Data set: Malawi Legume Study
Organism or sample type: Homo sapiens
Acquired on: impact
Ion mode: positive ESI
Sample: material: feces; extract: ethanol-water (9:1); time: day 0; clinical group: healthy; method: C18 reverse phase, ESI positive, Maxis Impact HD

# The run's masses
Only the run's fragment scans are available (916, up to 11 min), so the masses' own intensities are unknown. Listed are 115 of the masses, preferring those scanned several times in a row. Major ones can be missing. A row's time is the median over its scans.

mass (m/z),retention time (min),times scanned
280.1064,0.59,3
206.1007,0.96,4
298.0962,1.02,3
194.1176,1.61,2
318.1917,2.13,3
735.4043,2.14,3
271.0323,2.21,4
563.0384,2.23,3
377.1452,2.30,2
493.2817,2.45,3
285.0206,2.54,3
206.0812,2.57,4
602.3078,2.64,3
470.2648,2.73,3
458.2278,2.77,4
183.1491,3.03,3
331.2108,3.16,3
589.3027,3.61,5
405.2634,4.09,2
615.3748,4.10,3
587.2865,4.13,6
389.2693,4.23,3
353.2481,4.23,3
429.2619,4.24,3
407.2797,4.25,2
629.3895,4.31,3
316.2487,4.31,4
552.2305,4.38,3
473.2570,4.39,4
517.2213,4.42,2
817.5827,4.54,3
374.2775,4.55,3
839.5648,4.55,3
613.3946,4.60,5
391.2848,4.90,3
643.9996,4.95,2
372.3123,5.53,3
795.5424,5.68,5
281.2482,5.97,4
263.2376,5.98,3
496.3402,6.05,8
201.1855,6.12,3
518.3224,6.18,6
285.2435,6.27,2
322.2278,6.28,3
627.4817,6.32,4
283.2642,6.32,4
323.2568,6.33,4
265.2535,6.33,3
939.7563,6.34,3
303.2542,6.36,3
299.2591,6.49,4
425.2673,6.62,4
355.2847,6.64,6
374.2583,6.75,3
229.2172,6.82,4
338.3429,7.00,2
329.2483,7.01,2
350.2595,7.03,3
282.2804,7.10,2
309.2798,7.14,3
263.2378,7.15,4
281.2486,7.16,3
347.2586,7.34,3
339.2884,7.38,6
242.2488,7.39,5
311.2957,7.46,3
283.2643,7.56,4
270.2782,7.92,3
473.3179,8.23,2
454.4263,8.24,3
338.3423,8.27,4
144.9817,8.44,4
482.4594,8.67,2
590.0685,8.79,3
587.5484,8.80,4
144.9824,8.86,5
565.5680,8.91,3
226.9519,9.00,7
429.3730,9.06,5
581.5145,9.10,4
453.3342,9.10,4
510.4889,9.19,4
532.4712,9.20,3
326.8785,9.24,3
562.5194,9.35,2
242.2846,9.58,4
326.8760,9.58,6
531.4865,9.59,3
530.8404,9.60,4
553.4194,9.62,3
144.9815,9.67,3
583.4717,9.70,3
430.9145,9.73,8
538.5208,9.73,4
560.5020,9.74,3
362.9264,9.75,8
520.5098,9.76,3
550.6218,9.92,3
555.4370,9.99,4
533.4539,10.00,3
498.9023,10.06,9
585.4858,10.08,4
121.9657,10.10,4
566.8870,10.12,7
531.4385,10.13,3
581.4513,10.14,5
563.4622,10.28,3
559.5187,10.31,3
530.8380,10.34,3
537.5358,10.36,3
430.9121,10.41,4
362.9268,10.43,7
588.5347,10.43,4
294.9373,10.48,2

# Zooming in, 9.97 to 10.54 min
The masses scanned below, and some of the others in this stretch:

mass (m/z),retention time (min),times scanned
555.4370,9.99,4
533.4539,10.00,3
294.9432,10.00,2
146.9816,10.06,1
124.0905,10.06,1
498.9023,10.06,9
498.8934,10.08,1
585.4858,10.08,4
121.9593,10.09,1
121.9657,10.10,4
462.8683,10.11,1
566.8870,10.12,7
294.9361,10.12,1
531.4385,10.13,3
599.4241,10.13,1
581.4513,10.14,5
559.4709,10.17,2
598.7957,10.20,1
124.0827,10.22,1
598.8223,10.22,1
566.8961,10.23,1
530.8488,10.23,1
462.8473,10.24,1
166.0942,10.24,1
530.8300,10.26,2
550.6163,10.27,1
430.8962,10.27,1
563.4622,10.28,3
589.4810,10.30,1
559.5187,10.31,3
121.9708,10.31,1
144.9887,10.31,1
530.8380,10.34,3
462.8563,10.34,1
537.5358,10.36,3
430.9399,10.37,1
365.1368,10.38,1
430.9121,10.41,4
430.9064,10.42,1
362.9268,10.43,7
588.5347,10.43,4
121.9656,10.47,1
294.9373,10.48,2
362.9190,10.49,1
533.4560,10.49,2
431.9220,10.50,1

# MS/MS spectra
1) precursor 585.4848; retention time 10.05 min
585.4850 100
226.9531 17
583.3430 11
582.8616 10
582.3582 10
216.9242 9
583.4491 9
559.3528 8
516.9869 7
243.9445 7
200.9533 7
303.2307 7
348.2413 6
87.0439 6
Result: Best ion formula, uncertain: C36H66NaO4+. A better scan would help confirm this.

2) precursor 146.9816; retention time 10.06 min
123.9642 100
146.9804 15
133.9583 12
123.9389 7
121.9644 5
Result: Likely inorganic or metal-containing ion. Estimated probability 0.80.

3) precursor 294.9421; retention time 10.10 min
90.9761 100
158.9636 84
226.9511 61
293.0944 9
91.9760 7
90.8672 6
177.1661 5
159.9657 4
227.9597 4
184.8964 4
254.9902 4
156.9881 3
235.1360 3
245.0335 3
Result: Likely salt cluster ion. Estimated probability 0.97.

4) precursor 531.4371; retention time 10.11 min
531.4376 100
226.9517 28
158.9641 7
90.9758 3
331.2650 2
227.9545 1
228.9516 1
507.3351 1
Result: Best ion formula, uncertain: C32H60NaO4+. This ion alone may not settle the call.

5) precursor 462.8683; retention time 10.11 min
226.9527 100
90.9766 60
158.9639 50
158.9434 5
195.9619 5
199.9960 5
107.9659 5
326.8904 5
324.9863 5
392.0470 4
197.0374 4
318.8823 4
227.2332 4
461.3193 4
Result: Likely inorganic or metal-containing ion. Estimated probability 0.80.

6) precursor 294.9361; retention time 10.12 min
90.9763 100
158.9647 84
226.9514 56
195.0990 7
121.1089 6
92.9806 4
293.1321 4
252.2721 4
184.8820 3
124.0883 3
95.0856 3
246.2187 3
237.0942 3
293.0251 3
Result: Likely salt cluster ion. Estimated probability 0.80.

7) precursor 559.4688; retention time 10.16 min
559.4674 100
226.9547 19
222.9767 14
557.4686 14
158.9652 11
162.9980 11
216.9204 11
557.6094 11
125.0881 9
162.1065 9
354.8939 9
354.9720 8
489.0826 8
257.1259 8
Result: Best ion formula, uncertain: C36H63O4+. A better scan would help confirm this.

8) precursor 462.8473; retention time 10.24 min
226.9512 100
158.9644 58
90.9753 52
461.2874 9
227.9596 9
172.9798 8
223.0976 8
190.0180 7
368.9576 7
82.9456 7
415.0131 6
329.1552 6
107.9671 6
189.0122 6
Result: Likely inorganic or metal-containing ion. A better scan would help confirm this. Estimated probability 0.70.

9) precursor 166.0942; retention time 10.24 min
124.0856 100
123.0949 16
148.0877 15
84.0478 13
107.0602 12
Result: Best ion formula, uncertain: C10H13O2+. The selected precursor is its M+1 isotope peak.

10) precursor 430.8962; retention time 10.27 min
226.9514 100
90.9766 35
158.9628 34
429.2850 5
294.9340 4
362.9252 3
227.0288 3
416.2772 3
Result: Likely inorganic or metal-containing ion. Estimated probability 0.80.

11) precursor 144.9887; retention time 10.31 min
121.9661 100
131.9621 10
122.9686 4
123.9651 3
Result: Likely inorganic or metal-containing ion. Estimated probability 0.80.

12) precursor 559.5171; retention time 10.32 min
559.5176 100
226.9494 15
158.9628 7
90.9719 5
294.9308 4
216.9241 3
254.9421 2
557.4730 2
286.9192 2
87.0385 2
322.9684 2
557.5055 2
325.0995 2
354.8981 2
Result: Best ion formula, uncertain: C34H68N2NaO2+. This ion alone may not settle the call.

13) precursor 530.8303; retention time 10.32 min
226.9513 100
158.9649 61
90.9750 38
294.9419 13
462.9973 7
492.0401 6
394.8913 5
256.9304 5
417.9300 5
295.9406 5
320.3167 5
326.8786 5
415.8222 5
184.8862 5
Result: Likely inorganic or metal-containing ion. Estimated probability 0.80.

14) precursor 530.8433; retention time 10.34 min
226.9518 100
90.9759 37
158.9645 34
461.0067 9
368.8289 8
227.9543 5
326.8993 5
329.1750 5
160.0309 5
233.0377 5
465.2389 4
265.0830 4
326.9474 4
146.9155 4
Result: Reads as salt cluster ion (C5H9O12Cl2Na7K+). Estimated probability 0.85.

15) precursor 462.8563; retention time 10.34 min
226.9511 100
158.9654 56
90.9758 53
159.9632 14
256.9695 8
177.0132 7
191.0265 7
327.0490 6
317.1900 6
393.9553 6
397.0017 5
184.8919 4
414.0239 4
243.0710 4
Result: Likely inorganic or metal-containing ion. Estimated probability 0.80.

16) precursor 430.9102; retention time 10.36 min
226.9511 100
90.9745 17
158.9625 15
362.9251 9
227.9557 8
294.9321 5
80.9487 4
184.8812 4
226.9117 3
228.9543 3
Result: Likely salt cluster ion. Estimated probability 0.80.

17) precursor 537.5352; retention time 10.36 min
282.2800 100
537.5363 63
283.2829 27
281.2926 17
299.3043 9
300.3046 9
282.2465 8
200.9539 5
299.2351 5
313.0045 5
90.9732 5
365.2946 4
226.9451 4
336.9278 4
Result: Ion C34H69N2O2+, likely [M+H]+ of C34H68N2O2; structure open. A better scan would help confirm this. Estimated probability 0.77.
Structure candidates for C34H68N2O2 [M+H]+, most likely first: N-[2-(hexadecanoylamino)ethyl]hexadecanamide, CCCCCCCCCCCCCCCC(=O)NCCNC(=O)CCCCCCCCCCCCCCC 31%; 2-hexyl-N-[2-(2-hexyldecanoylamino)ethyl]decanamide, CCCCCCCCC(CCCCCC)C(=O)NCCNC(=O)C(CCCCCC)CCCCCCCC 4%; other 65%
Annotated peaks: m/z 537.5363 C34H69N2O2+ precursor; m/z 299.3043 C18H39N2O+; m/z 282.2800 C18H36NO+; m/z 281.2926 C18H37N2+

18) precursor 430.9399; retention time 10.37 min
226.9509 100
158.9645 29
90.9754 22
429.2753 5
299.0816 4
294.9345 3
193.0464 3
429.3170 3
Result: Likely inorganic or metal-containing ion. Estimated probability 0.80.

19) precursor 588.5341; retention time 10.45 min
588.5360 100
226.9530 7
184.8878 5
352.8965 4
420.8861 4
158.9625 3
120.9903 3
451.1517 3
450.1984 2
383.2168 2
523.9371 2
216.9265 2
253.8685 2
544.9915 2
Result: Best ion formula, uncertain: C38H70NO3+. A better scan would help confirm this.

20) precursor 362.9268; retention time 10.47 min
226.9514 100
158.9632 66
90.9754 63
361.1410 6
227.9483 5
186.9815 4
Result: Likely salt cluster ion. Estimated probability 0.80.

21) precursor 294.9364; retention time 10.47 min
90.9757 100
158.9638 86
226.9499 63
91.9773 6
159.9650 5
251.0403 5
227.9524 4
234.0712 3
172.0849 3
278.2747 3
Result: Likely salt cluster ion. Estimated probability 0.80.

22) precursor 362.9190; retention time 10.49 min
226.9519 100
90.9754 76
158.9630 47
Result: Likely inorganic or metal-containing ion. Estimated probability 0.80.

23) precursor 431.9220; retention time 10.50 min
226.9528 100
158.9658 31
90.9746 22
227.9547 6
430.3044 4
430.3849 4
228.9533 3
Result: Likely inorganic or metal-containing ion. Estimated probability 0.80.

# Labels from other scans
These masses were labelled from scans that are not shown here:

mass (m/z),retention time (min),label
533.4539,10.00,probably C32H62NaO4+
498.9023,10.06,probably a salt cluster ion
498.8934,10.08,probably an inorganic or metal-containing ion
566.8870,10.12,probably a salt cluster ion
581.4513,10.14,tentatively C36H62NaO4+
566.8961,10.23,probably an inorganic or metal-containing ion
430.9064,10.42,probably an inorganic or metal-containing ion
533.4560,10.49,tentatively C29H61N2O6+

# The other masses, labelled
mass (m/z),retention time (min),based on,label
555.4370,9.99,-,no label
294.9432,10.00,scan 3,probably a salt cluster ion
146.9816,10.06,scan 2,probably an inorganic or metal-containing ion
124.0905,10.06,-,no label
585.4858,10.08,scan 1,tentatively C36H66NaO4+
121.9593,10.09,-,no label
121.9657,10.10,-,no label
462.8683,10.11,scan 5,probably an inorganic or metal-containing ion
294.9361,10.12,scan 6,probably a salt cluster ion
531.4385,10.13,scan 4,tentatively C32H60NaO4+
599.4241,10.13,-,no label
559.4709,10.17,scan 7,tentatively C36H63O4+
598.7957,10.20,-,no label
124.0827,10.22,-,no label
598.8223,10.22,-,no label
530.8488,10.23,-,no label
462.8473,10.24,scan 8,probably an inorganic or metal-containing ion
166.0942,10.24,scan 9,perhaps an isotope peak of C10H13O2+
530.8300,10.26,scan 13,probably an inorganic or metal-containing ion
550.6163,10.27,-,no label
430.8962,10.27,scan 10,probably an inorganic or metal-containing ion
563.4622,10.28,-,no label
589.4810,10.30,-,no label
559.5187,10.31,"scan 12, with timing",probably [M+Na]+ of the molecule that gives 537.5358 (C34H68N2O2)
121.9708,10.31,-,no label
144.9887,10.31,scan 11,probably an inorganic or metal-containing ion
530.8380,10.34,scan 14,probably a salt cluster ion
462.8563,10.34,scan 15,probably an inorganic or metal-containing ion
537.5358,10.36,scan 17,probably C34H68N2O2 [M+H]+
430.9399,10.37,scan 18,probably an inorganic or metal-containing ion
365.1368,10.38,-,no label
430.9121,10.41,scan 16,probably a salt cluster ion
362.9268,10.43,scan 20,probably a salt cluster ion
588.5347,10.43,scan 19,tentatively C38H70NO3+
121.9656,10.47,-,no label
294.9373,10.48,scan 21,probably a salt cluster ion
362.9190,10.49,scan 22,probably an inorganic or metal-containing ion
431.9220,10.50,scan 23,probably an inorganic or metal-containing ion

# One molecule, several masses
- At 10.36 min, 2 masses probably come from one molecule, C34H68N2O2: 537.5358 [M+H]+ and 559.5187 [M+Na]+.